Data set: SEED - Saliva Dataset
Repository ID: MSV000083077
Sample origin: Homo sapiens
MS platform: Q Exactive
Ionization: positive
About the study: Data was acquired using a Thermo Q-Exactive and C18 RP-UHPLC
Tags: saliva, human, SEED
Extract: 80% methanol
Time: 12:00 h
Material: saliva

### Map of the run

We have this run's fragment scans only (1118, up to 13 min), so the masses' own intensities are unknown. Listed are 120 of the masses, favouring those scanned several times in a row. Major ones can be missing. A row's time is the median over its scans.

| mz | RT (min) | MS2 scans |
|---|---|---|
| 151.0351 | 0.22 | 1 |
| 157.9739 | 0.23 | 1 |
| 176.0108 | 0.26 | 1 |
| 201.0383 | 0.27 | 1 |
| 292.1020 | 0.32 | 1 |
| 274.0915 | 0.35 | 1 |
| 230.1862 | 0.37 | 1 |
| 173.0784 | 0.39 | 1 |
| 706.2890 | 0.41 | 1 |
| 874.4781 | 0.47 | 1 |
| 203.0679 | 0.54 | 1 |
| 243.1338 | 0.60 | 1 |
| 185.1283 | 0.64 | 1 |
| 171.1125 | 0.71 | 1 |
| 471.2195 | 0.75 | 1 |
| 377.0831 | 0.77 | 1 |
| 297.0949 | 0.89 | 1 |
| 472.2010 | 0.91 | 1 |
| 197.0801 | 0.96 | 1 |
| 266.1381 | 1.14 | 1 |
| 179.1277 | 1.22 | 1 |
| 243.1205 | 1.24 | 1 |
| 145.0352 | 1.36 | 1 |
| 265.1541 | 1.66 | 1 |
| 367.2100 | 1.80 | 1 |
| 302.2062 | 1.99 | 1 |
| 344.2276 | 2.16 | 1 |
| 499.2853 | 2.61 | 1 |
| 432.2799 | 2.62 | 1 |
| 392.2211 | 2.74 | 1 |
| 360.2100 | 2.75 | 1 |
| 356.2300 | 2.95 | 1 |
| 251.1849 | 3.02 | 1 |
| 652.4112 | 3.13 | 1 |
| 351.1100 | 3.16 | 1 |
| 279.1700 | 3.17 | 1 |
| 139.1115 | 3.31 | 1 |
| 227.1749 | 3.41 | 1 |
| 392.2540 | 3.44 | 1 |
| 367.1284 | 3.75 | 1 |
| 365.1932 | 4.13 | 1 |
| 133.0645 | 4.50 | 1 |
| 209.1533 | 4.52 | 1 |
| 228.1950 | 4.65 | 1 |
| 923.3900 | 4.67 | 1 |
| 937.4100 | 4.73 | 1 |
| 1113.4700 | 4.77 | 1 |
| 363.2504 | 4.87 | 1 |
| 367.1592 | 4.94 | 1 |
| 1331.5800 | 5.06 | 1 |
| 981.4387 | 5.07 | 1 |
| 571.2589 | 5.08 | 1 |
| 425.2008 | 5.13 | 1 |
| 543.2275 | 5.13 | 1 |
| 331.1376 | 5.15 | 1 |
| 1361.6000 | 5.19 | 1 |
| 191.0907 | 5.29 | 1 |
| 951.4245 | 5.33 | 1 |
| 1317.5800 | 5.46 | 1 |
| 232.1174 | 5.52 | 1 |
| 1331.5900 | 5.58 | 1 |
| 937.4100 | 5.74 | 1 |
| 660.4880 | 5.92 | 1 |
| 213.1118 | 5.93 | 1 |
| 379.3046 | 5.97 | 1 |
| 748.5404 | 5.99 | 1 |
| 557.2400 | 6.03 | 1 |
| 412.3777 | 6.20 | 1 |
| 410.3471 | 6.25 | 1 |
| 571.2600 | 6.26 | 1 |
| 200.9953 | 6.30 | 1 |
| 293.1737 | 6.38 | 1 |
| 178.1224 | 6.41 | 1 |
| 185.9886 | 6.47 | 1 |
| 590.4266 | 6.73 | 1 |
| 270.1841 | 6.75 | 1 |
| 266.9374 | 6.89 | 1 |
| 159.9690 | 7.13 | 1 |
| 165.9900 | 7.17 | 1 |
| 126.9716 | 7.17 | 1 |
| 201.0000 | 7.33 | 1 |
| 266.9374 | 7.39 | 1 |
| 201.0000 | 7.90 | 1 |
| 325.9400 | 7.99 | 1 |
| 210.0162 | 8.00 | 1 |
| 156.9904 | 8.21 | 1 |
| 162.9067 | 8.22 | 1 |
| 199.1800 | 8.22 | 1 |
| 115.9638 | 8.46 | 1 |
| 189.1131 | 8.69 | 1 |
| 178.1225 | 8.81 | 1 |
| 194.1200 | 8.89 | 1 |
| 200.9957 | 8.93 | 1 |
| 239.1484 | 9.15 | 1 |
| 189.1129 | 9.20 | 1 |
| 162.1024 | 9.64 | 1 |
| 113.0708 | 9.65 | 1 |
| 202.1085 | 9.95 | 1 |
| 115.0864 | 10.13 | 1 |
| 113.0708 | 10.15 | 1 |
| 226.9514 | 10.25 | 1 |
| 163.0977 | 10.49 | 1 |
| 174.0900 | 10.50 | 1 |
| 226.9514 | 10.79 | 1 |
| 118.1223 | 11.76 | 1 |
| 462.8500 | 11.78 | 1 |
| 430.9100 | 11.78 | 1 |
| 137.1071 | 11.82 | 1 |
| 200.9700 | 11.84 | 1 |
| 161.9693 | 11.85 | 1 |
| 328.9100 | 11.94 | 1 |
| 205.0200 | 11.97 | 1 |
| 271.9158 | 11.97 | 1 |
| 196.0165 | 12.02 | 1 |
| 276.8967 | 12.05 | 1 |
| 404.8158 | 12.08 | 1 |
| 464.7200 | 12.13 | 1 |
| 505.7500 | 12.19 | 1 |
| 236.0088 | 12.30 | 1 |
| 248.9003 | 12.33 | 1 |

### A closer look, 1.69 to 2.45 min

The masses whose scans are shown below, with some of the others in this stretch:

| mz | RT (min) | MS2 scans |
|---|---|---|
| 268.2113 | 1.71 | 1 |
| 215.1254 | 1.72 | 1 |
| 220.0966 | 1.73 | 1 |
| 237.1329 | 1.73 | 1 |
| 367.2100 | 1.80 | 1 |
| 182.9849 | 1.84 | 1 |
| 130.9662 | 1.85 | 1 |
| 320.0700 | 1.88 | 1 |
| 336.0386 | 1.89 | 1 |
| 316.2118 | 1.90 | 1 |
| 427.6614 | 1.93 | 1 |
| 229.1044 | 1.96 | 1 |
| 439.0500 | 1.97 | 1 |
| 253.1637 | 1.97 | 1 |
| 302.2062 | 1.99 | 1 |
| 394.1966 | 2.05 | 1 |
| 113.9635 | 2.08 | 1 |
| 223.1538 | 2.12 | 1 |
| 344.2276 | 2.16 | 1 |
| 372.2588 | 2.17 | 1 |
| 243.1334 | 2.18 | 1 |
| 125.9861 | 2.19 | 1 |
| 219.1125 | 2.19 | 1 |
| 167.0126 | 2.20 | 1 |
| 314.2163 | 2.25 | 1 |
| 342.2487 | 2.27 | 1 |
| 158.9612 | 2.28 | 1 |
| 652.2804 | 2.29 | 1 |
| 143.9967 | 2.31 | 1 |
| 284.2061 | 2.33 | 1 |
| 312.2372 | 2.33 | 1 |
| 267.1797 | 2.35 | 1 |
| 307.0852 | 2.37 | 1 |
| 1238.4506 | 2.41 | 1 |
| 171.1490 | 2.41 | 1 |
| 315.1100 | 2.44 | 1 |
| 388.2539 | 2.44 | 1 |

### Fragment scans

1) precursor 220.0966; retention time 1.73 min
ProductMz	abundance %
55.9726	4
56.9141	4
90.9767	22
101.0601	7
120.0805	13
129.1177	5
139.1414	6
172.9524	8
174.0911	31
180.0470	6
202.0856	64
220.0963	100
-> Composition C12H14NO3+; not identified further. (p = 1.00).
Annotated peaks:
  101.0601 C5H9O2+
  120.0805 C8H10N+
  174.0911 C11H12NO+ (loss of CH2O2)
  202.0856 C12H12NO2+ (loss of H2O)
  220.0963 C12H14NO3+ (precursor)

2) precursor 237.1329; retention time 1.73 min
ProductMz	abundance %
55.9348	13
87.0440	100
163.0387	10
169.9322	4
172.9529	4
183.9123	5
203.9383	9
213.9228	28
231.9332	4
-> Ion C10H21O6+, likely [M+H]+ of C10H20O6; structure open. (p = 0.99).
Annotated peaks:
  87.0440 C4H7O2+
Structure candidates for C10H20O6 [M+H]+, most likely first:
  2-[2-[2-(2-hydroxyethoxy)ethoxy]ethoxy]ethyl acetate, CC(=O)OCCOCCOCCOCCO (in silico): 20%
  other: 80%

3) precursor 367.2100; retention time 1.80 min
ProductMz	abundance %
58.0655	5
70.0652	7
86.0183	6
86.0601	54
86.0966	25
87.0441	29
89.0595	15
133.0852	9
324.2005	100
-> Small ions: 89.0595 C4H9O2+, 87.0441 C4H7O2+, 86.0966 C5H12N+, 86.0601 C4H8NO+, 70.0652 C4H8N+, 58.0655 C3H8N+.

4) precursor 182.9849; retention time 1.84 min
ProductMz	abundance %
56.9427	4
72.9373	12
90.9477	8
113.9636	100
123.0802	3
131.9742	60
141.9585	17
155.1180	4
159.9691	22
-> Reads as inorganic or metal-containing ion. (p = 0.80)

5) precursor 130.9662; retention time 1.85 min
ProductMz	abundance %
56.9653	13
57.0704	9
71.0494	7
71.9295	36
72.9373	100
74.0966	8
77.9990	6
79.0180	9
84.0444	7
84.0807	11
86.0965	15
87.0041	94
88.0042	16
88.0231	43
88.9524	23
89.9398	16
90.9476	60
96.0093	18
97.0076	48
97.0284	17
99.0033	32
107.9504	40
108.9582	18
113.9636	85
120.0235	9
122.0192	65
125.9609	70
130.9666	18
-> Probably not a sample metabolite as such: iron adduct ion, FeC2H5NO2+. (p = 0.97)

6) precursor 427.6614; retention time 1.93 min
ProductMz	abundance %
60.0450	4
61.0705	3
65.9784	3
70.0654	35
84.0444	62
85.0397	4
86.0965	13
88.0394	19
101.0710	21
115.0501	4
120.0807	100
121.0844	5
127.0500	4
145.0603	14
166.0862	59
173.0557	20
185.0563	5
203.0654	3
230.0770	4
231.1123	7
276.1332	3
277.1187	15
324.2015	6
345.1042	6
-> Small ions: 173.0557 C6H9N2O4+, 145.0603 C5H9N2O3+, 120.0807 C8H10N+, 101.0710 C4H9N2O+, 88.0394 C3H6NO2+, 86.0965 C5H12N+, 84.0444 C4H6NO+, 70.0654 C4H8N+.

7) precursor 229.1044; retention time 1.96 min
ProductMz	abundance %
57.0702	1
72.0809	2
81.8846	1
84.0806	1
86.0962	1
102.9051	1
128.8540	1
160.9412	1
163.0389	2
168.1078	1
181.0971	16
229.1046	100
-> Composition C9H18NaO5+; not identified further. This ion alone may not settle the call.

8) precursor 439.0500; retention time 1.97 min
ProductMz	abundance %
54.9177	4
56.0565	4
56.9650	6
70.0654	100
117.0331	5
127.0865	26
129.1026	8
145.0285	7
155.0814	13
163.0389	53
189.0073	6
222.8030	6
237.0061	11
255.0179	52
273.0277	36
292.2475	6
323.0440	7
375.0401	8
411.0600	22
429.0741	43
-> Small ions: 155.0814 C7H11N2O2+, 129.1026 C6H13N2O+, 127.0865 C6H11N2O+, 70.0654 C4H8N+.

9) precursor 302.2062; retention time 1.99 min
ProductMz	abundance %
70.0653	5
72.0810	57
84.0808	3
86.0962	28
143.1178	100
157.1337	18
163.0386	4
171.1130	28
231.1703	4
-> Ion C14H28N3O4+, likely [M+H]+ of C14H27N3O4; structure open. (p = 0.99).
Annotated peaks:
  70.0653 C4H8N+
  72.0810 C4H10N+
  86.0962 C5H12N+
  143.1178 C7H15N2O+
  157.1337 C8H17N2O+
  163.0386 C9H7O3+
  171.1130 C8H15N2O2+
  231.1703 C11H23N2O3+ (loss of C3H5NO)
Structure candidates for C14H27N3O4 [M+H]+, most likely first:
  Ala-Val-Ile, CCC(C)C(NC(=O)C(NC(=O)C(C)N)C(C)C)C(=O)O: 18%
  Ala-Val-Leu, CC(C)CC(NC(=O)C(NC(=O)C(C)N)C(C)C)C(=O)O: 12%
  other: 70%

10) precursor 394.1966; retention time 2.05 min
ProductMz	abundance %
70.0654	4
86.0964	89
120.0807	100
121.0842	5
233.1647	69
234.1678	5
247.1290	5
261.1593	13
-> Tentatively Ile-Phe-Asp, CCC(C)C(N)C(=O)NC(Cc1ccccc1)C(=O)NC(CC(=O)O)C(=O)O or a related isomer (C19H27N3O6, [M+H]+). (p = 0.51).
Annotated peaks:
  86.0964 C5H12N+
  120.0807 C8H10N+
  233.1647 C14H21N2O+
  247.1290 C10H19N2O5+
  261.1593 C15H21N2O2+

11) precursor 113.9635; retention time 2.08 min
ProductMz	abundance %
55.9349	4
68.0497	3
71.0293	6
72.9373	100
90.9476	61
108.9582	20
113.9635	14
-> Probably not a sample metabolite as such: iron adduct ion, FeC2H4NO+. (p = 0.97)

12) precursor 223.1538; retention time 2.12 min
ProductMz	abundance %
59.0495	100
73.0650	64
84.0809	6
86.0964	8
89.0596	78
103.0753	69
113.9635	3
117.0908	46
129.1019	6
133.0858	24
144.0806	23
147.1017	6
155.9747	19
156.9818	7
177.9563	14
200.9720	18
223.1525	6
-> Ion C10H23O5+, likely [M+H]+ of C10H22O5; structure open. (p = 0.99).
Annotated peaks:
  59.0495 C3H7O+
  73.0650 C4H9O+
  89.0596 C4H9O2+
  103.0753 C5H11O2+
  117.0908 C6H13O2+
  133.0858 C6H13O3+ (loss of C4H10O2)
  147.1017 C7H15O3+ (loss of C3H8O2)
  223.1525 C10H23O5+ (precursor)

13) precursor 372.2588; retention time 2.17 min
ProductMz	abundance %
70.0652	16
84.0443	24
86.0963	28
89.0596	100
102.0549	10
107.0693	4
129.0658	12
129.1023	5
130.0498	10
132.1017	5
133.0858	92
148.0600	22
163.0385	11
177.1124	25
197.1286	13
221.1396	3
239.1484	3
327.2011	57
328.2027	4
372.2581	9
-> Best ion formula, uncertain: C16H38NO8+. (p = 0.87).
Annotated peaks:
  89.0596 C4H9O2+
  133.0858 C6H13O3+
  177.1124 C8H17O4+
  327.2011 C14H31O8+ (loss of C2H7N)
  372.2581 C16H38NO8+ (precursor)

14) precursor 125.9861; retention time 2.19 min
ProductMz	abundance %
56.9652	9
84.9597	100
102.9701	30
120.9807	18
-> Probably not a sample metabolite as such: calcium adduct ion, CaC3H4NO2+. (p = 0.65)

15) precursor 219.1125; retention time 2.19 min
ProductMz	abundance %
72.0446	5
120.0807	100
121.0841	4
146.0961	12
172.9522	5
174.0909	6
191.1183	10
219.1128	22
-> Composition C12H15N2O2+; not identified further. (p = 1.00). Class: Carboxylic acids and derivatives.
Annotated peaks:
  72.0446 C3H6NO+
  120.0807 C8H10N+ (loss of C4H5NO2)
  146.0961 C10H12N+ (loss of C2H3NO2)
  174.0909 C11H12NO+ (loss of CH3NO)
  191.1183 C11H15N2O+ (loss of CO)
  219.1128 C12H15N2O2+ (precursor)
Structure candidates for C12H14N2O2 [M+H]+, most likely first:
  Cyclo(L-Phe-Ala), CC1NC(=O)C(Cc2ccccc2)NC1=O: 46%
  other: 54%

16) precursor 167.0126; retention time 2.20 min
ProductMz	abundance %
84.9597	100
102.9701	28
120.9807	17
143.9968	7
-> Reads as inorganic or metal-containing ion. (p = 0.80)

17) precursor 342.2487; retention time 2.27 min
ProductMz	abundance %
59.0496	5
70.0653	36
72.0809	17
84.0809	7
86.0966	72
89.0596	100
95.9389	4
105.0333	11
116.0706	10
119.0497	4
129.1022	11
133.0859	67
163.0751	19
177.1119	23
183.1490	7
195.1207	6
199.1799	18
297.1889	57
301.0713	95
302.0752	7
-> Best ion formula, uncertain: C15H36NO7+. A better scan would help confirm this. (p = 0.77).
Annotated peaks:
  59.0496 C3H7O+
  89.0596 C4H9O2+
  105.0333 C7H5O+
  119.0497 C8H7O+
  133.0859 C6H13O3+
  163.0751 C10H11O2+
  177.1119 C8H17O4+

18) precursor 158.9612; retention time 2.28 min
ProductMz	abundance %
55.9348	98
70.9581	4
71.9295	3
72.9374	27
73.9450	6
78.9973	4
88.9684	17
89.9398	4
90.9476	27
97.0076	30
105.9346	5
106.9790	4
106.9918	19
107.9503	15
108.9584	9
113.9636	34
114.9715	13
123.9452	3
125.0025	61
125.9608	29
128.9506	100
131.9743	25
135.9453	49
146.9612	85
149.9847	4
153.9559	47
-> Reads as inorganic or metal-containing ion. (p = 0.80)

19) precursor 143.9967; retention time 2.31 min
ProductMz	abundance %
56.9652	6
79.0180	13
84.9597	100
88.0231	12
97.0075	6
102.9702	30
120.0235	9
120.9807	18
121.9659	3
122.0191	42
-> Reads as inorganic or metal-containing ion. A better scan would help confirm this. (p = 0.78)

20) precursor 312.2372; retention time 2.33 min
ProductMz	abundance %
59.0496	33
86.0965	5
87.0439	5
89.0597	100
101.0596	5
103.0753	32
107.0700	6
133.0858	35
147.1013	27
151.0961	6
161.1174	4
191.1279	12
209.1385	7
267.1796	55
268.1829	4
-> Ion C14H34NO6+, likely [M+NH4]+ of C14H30O6; structure open. A better scan would help confirm this. (p = 0.70).
Annotated peaks:
  59.0496 C3H7O+
  87.0439 C4H7O2+
  89.0597 C4H9O2+
  101.0596 C5H9O2+
  103.0753 C5H11O2+
  107.0700 C4H11O3+
  133.0858 C6H13O3+
  147.1013 C7H15O3+
  151.0961 C6H15O4+
  161.1174 C8H17O3+
  209.1385 C9H21O5+
  267.1796 C12H27O6+ (loss of C2H7N)

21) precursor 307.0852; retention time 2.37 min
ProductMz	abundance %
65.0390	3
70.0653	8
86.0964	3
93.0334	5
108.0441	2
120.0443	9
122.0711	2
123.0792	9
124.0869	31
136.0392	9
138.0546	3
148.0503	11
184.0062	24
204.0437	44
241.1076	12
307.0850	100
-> [M+H]+ of C13H14N4O3S, probably Cc1cc(C)nc(NS(=O)(=O)c2ccc(NC=O)cc2)n1. (p = 0.73).
Annotated peaks:
  65.0390 C5H5+
  70.0653 C4H8N+
  93.0334 C6H5O+
  120.0443 C7H6NO+ (*c1ccc(NC=O)cc1)
  122.0711 C6H8N3+ (*Nc1nc(C)cc(C)n1)
  123.0792 C6H9N3+•
  124.0869 C6H10N3+ (*Nc1nc(C)cc(C)n1)
  136.0392 C7H6NO2+
  138.0546 C7H8NO2+
  148.0503 C7H6N3O+
  184.0062 C7H6NO3S+ (*S(=O)(=O)c1ccc(NC=O)cc1)
  204.0437 C6H10N3O3S+
  241.1076 C13H13N4O+ (loss of H2O2S)
  307.0850 C13H15N4O3S+ (precursor)
Structure candidates for C13H14N4O3S [M+H]+, most likely first:
  Cc1cc(C)nc(NS(=O)(=O)c2ccc(NC=O)cc2)n1: 73%
  other: 27%

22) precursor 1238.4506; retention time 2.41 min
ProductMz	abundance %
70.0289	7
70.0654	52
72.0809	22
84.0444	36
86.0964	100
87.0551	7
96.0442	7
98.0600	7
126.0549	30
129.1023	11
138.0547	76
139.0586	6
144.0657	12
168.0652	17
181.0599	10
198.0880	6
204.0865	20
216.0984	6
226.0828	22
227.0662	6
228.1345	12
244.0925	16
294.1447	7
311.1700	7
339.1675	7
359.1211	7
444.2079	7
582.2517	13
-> Small ions: 144.0657 C6H10NO3+, 138.0547 C7H8NO2+, 129.1023 C6H13N2O+, 126.0549 C6H8NO2+, 98.0600 C5H8NO+, 96.0442 C5H6NO+, 87.0551 C3H7N2O+, 86.0964 C5H12N+, 84.0444 C4H6NO+, 72.0809 C4H10N+, 70.0654 C4H8N+, 70.0289 C3H4NO+.

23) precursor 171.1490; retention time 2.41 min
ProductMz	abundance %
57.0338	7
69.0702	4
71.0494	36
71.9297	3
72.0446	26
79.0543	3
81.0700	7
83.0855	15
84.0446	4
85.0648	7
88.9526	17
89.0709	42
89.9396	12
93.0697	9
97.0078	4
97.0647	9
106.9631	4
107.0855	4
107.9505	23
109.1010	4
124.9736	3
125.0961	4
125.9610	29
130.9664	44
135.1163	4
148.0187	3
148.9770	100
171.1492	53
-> Best ion formula, uncertain: C9H19N2O+. Much of the strong signal is not assigned to this ion.

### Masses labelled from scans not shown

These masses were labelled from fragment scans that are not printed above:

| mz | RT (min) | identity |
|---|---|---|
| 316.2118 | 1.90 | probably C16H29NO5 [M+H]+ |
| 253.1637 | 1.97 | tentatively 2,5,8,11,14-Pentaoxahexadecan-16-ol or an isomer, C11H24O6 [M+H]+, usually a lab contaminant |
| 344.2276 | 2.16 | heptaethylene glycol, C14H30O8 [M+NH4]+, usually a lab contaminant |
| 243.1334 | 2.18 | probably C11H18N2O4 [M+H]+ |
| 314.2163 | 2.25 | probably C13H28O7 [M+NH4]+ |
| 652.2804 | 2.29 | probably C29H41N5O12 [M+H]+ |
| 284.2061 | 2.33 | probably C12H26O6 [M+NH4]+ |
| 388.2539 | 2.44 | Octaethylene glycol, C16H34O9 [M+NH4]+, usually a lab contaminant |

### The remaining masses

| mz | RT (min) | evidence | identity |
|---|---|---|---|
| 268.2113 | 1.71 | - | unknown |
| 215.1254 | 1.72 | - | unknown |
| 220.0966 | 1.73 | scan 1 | C12H14NO3+ |
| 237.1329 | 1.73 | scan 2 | probably C10H20O6 [M+H]+ |
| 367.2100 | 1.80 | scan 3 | unknown |
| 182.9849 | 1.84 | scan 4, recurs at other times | probably an inorganic or metal-containing ion (perhaps background, or a peak's tail) |
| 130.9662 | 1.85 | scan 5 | probably an iron adduct ion |
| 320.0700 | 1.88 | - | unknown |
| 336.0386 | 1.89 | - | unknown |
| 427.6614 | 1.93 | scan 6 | unknown |
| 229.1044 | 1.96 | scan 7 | probably C9H18NaO5+ |
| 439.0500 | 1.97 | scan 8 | unknown |
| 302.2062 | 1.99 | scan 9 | probably C14H27N3O4 [M+H]+ |
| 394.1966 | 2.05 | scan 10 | tentatively Ile-Phe-Asp or an isomer, C19H27N3O6 [M+H]+ |
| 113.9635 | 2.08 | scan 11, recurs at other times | probably an iron adduct ion (perhaps background, or a peak's tail) |
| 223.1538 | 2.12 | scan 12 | probably C10H22O5 [M+H]+ |
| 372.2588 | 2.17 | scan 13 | tentatively C16H38NO8+ |
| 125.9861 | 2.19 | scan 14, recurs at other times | probably a calcium adduct ion (perhaps background, or a peak's tail) |
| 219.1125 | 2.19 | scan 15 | C12H15N2O2+ |
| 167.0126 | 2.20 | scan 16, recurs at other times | probably an inorganic or metal-containing ion (perhaps background, or a peak's tail) |
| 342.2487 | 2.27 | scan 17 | tentatively C15H36NO7+ |
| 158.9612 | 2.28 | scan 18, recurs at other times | probably an inorganic or metal-containing ion (perhaps background, or a peak's tail) |
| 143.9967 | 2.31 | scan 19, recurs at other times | probably an inorganic or metal-containing ion (perhaps background, or a peak's tail) |
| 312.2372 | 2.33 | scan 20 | probably C14H30O6 [M+NH4]+ |
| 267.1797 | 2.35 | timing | probably [M+H]+ of the molecule that gives 284.2061 (C12H26O6) |
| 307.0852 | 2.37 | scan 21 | likely Cc1cc(C)nc(NS(=O)(=O)c2ccc(NC=O)cc2)n1, C13H14N4O3S [M+H]+ |
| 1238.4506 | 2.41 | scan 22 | unknown |
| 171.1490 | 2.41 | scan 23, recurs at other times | tentatively C9H19N2O+ (the spectrum may be mixed) (perhaps background, or a peak's tail) |
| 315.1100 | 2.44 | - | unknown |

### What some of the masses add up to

- At 2.33 min, 2 masses probably come from one molecule, C12H26O6: 284.2061 [M+NH4]+ and 267.1797 [M+H]+.